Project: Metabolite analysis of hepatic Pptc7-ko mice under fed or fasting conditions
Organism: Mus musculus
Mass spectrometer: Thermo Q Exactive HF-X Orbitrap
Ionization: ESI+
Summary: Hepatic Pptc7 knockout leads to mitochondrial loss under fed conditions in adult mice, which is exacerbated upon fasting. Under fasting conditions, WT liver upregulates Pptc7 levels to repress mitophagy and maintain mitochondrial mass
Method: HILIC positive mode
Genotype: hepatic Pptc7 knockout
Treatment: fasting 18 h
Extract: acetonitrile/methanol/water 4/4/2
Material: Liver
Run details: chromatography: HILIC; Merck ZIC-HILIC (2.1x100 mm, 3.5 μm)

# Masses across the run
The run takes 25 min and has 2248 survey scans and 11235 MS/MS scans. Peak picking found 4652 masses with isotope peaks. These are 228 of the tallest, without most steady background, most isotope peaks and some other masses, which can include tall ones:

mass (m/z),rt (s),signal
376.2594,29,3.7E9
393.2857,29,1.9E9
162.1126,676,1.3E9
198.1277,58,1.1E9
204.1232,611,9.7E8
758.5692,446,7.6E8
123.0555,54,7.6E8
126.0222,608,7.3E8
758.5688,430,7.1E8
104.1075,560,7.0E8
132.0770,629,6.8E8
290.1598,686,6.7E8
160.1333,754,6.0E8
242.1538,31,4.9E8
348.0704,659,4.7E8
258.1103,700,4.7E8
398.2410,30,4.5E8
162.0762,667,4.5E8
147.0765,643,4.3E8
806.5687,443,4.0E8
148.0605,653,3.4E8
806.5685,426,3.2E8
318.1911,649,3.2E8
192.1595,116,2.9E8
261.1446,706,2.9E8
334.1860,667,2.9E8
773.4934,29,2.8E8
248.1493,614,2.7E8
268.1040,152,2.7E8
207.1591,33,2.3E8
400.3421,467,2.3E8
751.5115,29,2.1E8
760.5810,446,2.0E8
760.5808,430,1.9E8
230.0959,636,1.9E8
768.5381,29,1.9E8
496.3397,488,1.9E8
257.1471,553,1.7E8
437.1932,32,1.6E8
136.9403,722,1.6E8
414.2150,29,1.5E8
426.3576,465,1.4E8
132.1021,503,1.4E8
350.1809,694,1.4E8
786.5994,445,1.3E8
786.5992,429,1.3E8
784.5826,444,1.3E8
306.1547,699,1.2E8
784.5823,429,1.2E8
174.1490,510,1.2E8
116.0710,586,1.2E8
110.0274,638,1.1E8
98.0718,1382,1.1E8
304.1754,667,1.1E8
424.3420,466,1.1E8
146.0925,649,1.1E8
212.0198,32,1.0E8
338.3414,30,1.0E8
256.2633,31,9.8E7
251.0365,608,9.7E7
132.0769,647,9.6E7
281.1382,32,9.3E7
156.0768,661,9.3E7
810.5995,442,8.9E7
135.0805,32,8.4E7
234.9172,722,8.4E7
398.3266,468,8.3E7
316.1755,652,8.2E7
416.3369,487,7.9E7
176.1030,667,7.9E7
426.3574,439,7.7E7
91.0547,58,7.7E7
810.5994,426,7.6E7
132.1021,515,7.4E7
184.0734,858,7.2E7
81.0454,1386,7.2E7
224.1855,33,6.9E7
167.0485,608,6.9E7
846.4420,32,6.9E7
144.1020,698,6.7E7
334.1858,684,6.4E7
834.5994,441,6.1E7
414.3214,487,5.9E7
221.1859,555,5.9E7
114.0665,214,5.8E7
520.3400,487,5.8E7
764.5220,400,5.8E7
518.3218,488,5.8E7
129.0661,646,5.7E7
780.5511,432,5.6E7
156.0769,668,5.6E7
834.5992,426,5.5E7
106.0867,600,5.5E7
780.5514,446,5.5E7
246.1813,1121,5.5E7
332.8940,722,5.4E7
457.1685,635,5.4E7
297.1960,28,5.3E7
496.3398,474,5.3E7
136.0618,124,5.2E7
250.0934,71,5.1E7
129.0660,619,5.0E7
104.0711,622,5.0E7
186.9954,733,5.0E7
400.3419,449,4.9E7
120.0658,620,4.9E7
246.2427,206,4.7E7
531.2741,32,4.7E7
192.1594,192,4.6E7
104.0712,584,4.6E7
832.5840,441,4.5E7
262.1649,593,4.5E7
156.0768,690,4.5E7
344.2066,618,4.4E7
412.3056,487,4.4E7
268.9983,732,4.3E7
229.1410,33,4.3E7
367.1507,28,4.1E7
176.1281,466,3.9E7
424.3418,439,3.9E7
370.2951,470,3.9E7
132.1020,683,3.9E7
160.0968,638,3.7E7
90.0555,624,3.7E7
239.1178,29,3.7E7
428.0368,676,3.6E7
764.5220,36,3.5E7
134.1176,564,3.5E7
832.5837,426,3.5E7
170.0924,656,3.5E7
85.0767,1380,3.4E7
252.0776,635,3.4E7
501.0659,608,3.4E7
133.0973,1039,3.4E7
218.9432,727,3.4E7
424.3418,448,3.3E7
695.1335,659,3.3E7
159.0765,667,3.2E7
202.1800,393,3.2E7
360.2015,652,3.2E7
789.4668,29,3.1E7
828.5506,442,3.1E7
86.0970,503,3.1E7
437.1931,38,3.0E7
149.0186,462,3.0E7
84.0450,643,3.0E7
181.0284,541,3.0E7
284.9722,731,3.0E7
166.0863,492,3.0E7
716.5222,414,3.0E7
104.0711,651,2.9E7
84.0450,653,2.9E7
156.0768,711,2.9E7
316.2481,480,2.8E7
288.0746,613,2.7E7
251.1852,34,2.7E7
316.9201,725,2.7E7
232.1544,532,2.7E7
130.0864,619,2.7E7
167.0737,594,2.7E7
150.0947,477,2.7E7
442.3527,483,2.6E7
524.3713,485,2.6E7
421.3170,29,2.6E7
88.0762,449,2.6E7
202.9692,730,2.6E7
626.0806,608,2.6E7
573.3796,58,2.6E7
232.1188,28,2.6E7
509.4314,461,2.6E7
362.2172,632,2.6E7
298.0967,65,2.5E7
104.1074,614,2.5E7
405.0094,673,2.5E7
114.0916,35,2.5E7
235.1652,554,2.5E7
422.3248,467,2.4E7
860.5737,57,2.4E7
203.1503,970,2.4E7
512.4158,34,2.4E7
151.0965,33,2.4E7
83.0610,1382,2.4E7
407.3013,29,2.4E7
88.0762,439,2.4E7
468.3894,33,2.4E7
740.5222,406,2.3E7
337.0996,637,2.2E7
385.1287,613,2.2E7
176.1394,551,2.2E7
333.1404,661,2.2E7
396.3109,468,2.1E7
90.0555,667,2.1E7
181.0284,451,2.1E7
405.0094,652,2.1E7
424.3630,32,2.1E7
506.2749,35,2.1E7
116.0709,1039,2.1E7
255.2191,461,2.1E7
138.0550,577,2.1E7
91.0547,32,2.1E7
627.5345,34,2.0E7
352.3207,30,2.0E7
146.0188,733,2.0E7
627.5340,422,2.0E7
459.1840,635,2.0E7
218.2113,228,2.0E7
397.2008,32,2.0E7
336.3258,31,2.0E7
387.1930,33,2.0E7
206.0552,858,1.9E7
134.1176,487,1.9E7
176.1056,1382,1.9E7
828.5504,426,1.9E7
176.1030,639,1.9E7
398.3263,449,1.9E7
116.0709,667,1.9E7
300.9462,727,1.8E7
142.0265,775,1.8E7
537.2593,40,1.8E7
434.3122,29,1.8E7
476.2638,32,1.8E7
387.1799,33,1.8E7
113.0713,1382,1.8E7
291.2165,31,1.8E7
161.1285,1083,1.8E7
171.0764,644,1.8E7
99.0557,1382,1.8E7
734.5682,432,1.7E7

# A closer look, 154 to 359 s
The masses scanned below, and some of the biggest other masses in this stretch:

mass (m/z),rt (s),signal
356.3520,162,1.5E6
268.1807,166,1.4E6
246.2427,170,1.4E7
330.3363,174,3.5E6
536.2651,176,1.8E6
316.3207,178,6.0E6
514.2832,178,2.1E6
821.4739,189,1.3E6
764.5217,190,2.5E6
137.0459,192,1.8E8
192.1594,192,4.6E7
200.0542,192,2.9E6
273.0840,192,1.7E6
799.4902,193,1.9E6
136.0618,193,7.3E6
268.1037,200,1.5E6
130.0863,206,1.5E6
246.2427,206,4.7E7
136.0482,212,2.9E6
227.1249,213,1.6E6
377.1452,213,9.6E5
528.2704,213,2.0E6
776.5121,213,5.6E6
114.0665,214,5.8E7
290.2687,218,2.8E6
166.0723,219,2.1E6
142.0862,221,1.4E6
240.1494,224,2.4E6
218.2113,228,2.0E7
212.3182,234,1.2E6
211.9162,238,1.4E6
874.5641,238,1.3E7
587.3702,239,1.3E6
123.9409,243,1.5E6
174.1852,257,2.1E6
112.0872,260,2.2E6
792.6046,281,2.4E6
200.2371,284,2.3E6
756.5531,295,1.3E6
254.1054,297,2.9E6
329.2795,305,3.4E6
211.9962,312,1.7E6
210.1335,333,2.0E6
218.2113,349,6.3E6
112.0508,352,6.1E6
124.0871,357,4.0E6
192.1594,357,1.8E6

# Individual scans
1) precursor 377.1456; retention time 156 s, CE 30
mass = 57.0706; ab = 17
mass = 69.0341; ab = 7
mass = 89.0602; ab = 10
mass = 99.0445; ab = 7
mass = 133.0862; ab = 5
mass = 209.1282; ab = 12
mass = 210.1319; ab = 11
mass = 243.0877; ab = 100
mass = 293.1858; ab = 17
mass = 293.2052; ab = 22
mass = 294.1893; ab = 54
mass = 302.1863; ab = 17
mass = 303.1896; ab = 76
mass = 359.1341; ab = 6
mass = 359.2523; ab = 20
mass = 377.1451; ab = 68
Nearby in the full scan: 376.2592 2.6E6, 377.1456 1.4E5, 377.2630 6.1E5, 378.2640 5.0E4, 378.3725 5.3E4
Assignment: Tentative composition C17H21N4O6+. The call may need more than this one scan. The spectrum may be mixed.

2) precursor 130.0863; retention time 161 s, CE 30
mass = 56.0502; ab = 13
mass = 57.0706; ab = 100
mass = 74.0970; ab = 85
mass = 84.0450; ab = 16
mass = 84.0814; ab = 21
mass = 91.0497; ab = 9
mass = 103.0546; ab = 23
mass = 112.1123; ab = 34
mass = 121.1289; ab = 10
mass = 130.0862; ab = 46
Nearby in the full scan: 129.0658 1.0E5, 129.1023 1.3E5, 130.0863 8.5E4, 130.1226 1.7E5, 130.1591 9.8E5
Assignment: Likely formula C6H11NO2 ([M+H]+, ion C6H12NO2+). The spectrum may be mixed.
Fragment ions:
- 130.0862 C6H12NO2+ precursor
- 84.0814 C5H10N+
- 84.0450 C4H6NO+
- 74.0970 C4H12N+
- 57.0706 C4H9+
- 56.0502 C3H6N+
Ranked candidates for C6H11NO2 [M+H]+:
- 0.20 Pipecolic acid, O=C(O)C1CCCCN1
- 0.04 cycloleucine, NC1(C(=O)O)CCCC1
- 0.04 2-imino-3-methylpentanoic acid, CCC(C)C(=N)C(=O)O
- 0.03 N-(2-methylpropyl)-2-oxoacetamide, CC(C)CNC(=O)C=O
- 0.69 something else

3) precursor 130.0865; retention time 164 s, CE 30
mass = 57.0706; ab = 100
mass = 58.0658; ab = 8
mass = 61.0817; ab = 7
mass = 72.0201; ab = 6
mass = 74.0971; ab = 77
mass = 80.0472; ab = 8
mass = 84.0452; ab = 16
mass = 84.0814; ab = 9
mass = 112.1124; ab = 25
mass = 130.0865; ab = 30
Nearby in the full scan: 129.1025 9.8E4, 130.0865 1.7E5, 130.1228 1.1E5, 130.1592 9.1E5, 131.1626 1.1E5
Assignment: Likely formula C6H11NO2 ([M+H]+, ion C6H12NO2+).
Fragment ions:
- 130.0865 C6H12NO2+ precursor
- 84.0814 C5H10N+
- 84.0452 C4H6NO+
- 74.0971 C4H12N+
- 58.0658 C3H8N+
- 57.0706 C4H9+
Ranked candidates for C6H11NO2 [M+H]+:
- 0.18 Pipecolic acid, O=C(O)C1CCCCN1
- 0.04 N-(2-methylpropyl)-2-oxoacetamide, CC(C)CNC(=O)C=O
- 0.78 something else

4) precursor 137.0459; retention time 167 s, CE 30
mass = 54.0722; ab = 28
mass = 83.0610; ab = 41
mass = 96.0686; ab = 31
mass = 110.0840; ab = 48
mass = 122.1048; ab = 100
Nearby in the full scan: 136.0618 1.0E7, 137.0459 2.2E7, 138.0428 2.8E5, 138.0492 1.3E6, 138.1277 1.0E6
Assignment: Tentative composition C5H5N4O+. A better scan would help confirm this. Some main peaks are unassigned, so the spectrum may be mixed.

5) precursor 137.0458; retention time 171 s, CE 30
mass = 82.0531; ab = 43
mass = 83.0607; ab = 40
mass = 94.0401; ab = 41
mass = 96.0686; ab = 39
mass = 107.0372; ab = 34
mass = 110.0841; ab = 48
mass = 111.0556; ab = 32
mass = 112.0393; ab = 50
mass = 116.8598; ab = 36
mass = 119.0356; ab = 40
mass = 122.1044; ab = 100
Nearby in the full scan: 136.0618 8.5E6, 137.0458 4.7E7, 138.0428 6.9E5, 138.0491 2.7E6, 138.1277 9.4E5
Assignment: Likely formula C5H4N4O ([M+H]+, ion C5H5N4O+). Some main peaks are unassigned, so the spectrum may be mixed.

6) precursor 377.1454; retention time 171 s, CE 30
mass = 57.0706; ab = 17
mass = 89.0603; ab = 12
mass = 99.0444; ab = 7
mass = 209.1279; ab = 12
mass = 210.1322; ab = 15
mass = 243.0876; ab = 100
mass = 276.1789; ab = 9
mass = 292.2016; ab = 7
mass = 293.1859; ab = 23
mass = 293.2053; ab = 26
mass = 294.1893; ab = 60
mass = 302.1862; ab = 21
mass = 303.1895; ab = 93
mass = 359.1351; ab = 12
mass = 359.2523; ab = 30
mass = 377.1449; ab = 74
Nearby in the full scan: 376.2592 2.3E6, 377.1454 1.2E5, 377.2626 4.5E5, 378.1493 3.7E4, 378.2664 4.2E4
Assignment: Tentative composition C17H21N4O6+. The call may need more than this one scan. The spectrum may be mixed.

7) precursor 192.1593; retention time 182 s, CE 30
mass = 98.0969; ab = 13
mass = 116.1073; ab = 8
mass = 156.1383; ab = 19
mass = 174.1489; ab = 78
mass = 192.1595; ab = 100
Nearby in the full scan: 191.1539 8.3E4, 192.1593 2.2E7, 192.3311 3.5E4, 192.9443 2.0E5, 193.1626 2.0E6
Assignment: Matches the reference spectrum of Triisopropanolamine. Formula C9H21NO3, ion [M+H]+, structure CC(O)CN(CC(C)O)CC(C)O.
Fragment ions:
- 192.1595 C9H22NO3+ precursor
- 174.1489 C9H20NO2+
- 156.1383 C9H18NO+
- 116.1073 C6H14NO+
- 98.0969 C6H12N+

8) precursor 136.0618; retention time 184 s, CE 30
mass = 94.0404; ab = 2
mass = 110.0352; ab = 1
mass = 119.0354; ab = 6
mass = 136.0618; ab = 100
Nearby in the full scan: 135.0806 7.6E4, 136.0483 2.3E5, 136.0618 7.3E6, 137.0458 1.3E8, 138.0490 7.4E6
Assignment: Composition C5H6N5+; not identified further.
Fragment ions:
- 136.0618 C5H6N5+ precursor
- 119.0354 C5H3N4+
- 94.0404 C4H4N3+

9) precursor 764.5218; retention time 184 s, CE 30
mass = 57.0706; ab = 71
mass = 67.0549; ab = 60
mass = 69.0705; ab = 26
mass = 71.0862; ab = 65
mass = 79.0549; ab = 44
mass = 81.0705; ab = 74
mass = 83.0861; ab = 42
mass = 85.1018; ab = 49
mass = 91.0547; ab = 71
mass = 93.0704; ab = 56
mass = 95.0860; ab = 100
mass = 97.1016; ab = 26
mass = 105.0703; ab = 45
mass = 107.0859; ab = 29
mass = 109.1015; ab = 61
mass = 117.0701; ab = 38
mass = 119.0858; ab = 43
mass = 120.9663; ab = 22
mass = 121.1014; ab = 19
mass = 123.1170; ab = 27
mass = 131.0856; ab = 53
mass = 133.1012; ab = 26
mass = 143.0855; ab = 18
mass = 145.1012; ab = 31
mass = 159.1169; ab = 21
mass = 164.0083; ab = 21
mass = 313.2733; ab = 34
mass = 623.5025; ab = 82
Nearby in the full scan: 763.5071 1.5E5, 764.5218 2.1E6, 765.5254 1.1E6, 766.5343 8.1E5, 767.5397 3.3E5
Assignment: Fragments are those of a phosphatidylethanolamine. Mass fits PE 38:6, C43H74NO8P, as [M+H]+.
Fragment ions:
- 159.1169 C12H15+
- 145.1012 C11H13+
- 143.0855 C11H11+
- 133.1012 C10H13+
- 131.0856 C10H11+
- 123.1170 C9H15+
- 121.1014 C9H13+
- 119.0858 C9H11+
- 117.0701 C9H9+
- 109.1015 C8H13+
- 107.0859 C8H11+
- 105.0703 C8H9+
- 97.1016 C7H13+
- 95.0860 C7H11+
- 93.0704 C7H9+
- 91.0547 C7H7+
- 85.1018 C6H13+
- 83.0861 C6H11+
- 81.0705 C6H9+
- 79.0549 C6H7+
- 71.0862 C5H11+
- 69.0705 C5H9+
- 67.0549 C5H7+
- 57.0706 C4H9+

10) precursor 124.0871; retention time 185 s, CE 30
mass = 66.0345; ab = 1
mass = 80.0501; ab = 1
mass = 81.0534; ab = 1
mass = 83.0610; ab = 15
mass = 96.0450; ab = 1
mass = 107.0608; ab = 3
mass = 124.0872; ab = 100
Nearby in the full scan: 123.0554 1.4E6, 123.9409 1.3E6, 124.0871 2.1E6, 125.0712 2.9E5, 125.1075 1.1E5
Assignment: Composition C6H10N3+; not identified further. Likely class: Diazines.
Fragment ions:
- 124.0872 C6H10N3+ precursor
- 107.0608 C6H7N2+
- 83.0610 C4H7N2+

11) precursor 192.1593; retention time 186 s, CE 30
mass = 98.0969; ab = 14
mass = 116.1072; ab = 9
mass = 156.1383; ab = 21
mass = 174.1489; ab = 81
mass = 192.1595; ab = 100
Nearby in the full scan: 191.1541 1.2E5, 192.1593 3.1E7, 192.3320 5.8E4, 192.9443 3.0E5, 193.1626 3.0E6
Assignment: [M+H]+, C9H21NO3, CC(O)CN(CC(C)O)CC(C)O, Triisopropanolamine [level 2].
Fragment ions:
- 192.1595 C9H22NO3+ precursor
- 174.1489 C9H20NO2+
- 156.1383 C9H18NO+
- 116.1072 C6H14NO+
- 98.0969 C6H12N+

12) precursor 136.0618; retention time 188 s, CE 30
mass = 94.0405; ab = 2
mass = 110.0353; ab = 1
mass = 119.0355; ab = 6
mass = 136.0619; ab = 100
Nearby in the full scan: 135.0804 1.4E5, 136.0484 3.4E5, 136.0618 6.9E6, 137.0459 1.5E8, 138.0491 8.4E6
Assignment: Composition C5H6N5+; not identified further.
Fragment ions:
- 136.0619 C5H6N5+ precursor
- 119.0355 C5H3N4+
- 94.0405 C4H4N3+

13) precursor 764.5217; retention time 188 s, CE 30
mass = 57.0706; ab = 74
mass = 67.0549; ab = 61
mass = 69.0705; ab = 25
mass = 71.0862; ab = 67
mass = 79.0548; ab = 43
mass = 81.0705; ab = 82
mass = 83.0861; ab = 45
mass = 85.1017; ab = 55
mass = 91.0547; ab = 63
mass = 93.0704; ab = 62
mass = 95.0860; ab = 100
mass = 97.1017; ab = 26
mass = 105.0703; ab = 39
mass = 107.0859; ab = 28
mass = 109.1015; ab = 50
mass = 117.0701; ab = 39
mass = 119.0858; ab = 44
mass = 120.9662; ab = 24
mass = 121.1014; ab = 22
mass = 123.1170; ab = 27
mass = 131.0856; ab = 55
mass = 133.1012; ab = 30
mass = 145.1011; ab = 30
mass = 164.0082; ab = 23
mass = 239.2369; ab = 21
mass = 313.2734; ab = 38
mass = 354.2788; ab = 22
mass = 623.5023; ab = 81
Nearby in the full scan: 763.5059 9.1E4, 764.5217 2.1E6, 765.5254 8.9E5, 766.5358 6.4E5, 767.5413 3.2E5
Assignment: Lipid: PE 38:6 (C43H74NO8P, [M+H]+).
Fragment ions:
- 354.2788 C17H41NO4P+
- 239.2369 C16H31O+
- 145.1011 C11H13+
- 133.1012 C10H13+
- 131.0856 C10H11+
- 123.1170 C9H15+
- 121.1014 C9H13+
- 119.0858 C9H11+
- 117.0701 C9H9+
- 109.1015 C8H13+
- 107.0859 C8H11+
- 105.0703 C8H9+
- 97.1017 C7H13+
- 95.0860 C7H11+
- 93.0704 C7H9+
- 91.0547 C7H7+
- 85.1017 C6H13+
- 83.0861 C6H11+
- 81.0705 C6H9+
- 79.0548 C6H7+
- 71.0862 C5H11+
- 69.0705 C5H9+
- 67.0549 C5H7+
- 57.0706 C4H9+

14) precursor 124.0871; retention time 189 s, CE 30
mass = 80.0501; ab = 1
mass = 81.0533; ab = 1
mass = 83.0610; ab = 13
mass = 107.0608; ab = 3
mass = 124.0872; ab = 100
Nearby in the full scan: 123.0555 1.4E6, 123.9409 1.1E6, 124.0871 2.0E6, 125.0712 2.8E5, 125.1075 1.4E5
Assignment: Composition C6H10N3+; not identified further.
Fragment ions:
- 124.0872 C6H10N3+ precursor
- 107.0608 C6H7N2+
- 83.0610 C4H7N2+
- 80.0501 C5H6N+

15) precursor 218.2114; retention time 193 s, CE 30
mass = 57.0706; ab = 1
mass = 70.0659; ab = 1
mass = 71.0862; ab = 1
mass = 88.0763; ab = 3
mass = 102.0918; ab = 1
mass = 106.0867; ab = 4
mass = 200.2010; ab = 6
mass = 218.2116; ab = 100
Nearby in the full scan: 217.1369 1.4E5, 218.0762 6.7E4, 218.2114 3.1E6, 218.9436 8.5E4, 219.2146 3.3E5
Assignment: Tentatively 2-[2-hydroxyethyl(octyl)amino]ethanol, CCCCCCCCN(CCO)CCO (C12H27NO2, [M+H]+). Likely class: Organonitrogen compounds.
Fragment ions:
- 218.2116 C12H28NO2+ precursor
- 200.2010 C12H26NO+
- 106.0867 C4H12NO2+
- 102.0918 C5H12NO+
- 88.0763 C4H10NO+
- 71.0862 C5H11+
- 70.0659 C4H8N+
- 57.0706 C4H9+
Ranked candidates:
- 0.59 2-[2-hydroxyethyl(octyl)amino]ethanol, CCCCCCCCN(CCO)CCO as [M+H]+
- 0.07 Dodecanoic acid, CCCCCCCCCCCC(=O)O as [M+NH4]+
- 0.34 something else

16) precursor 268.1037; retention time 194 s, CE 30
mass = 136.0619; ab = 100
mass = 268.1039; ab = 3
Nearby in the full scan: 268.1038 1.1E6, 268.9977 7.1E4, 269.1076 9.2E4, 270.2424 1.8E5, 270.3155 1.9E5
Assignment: Tentative composition C10H14N5O4+.
Fragment ions:
- 268.1039 C10H14N5O4+ precursor
- 136.0619 C5H6N5+
Ranked candidates for C10H13N5O4 [M+H]+:
- 0.11 2-(hydroxymethyl)-5-(2-imino-1H-purin-9-yl)oxolane-3,4-diol, N=c1nc2c(c[nH]1)ncn2C1OC(CO)C(O)C1O
- 0.08 Adenosine, Nc1ncnc2c1ncn2C1OC(CO)C(O)C1O
- 0.06 2-(6-aminopurin-9-yl)-5-methoxyoxolane-3,4-diol, COC1OC(n2cnc3c(N)ncnc32)C(O)C1O
- 0.75 something else

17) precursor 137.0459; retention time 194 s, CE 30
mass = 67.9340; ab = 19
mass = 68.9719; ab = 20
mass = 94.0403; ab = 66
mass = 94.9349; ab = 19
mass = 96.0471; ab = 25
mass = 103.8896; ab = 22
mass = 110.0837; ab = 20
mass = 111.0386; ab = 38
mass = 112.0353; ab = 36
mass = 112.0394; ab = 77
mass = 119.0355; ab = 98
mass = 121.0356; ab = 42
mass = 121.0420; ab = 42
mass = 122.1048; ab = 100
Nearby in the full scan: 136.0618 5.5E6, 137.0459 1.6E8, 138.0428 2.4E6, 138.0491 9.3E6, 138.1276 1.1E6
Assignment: Composition C5H5N4O+; not identified further. Some main peaks are unassigned, so the spectrum may be mixed.

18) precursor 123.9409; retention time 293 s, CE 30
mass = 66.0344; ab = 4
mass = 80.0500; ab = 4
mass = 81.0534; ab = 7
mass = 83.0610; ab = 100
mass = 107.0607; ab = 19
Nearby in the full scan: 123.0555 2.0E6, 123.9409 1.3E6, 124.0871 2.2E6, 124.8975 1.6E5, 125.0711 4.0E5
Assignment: Formula: undetermined. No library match. The spectrum may be mixed.

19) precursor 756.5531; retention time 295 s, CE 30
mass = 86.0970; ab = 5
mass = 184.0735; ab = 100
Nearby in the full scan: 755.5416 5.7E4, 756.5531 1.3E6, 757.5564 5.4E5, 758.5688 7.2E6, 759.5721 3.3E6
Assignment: Likely formula C42H78NO8P ([M+H]+, ion C42H79NO8P+). Likely class: Glycerophospholipids.
Fragment ions:
- 184.0735 C5H15NO4P+
- 86.0970 C5H12N+

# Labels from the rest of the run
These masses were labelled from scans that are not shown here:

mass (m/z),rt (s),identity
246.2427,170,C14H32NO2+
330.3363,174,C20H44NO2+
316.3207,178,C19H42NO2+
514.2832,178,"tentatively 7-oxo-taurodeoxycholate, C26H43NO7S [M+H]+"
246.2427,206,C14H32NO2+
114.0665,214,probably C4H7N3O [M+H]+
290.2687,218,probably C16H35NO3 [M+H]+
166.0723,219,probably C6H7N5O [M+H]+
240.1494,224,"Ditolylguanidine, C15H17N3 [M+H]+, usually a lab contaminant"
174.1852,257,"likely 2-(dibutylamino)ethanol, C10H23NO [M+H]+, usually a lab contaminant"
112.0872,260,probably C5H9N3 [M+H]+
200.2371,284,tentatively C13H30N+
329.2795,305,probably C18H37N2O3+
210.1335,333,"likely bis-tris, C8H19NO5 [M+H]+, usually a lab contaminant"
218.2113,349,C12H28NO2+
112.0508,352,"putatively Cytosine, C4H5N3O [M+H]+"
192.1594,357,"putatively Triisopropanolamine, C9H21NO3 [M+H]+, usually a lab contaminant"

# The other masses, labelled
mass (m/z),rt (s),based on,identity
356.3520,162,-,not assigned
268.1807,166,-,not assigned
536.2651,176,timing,probably [M+Na]+ of the molecule that gives 514.2832 (tentatively 7-oxo-taurodeoxycholate)
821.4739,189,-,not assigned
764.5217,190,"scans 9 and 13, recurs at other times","PE 38:6, C43H74NO8P [M+H]+ (perhaps background, or a peak's tail)"
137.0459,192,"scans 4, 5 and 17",probably C5H4N4O [M+H]+ (the spectrum may be mixed)
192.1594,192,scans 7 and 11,"putatively Triisopropanolamine, C9H21NO3 [M+H]+, usually a lab contaminant"
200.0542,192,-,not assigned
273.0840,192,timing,probably [2M+H]+ of the molecule that gives 137.0459 (C5H4N4O)
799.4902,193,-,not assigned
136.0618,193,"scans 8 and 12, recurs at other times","C5H6N5+ (perhaps background, or a peak's tail)"
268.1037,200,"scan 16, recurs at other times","tentatively C10H14N5O4+ (perhaps background, or a peak's tail)"
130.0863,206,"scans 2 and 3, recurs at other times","probably C6H11NO2 [M+H]+ (the spectrum may be mixed) (perhaps background, or a peak's tail)"
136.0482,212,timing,probably [M+Na]+ of the molecule that gives 114.0665 (C4H7N3O)
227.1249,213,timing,probably [2M+H]+ of the molecule that gives 114.0665 (C4H7N3O)
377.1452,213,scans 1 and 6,tentatively C17H21N4O6+ (the spectrum may be mixed)
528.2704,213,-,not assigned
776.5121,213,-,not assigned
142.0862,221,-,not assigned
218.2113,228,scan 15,"tentatively 2-[2-hydroxyethyl(octyl)amino]ethanol, C12H27NO2 [M+H]+, usually a lab contaminant"
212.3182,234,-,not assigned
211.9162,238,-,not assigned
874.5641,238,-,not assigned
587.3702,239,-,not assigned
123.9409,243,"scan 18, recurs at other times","not assigned (perhaps background, or a peak's tail)"
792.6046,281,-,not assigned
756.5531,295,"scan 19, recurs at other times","probably C42H78NO8P [M+H]+ (perhaps background, or a peak's tail)"
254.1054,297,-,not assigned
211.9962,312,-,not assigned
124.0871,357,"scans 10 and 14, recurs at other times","C6H10N3+ (perhaps background, or a peak's tail)"

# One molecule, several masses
- At 178 s, 2 masses probably come from one molecule, tentatively 7-oxo-taurodeoxycholate (C26H43NO7S): 514.2832 [M+H]+ and 536.2651 [M+Na]+.
- At 192 s, 2 masses probably come from one molecule, C5H4N4O: 137.0459 [M+H]+ and 273.0840 [2M+H]+.
- At 214 s, 3 masses probably come from one molecule, C4H7N3O: 114.0665 [M+H]+, 136.0482 [M+Na]+ and 227.1249 [2M+H]+.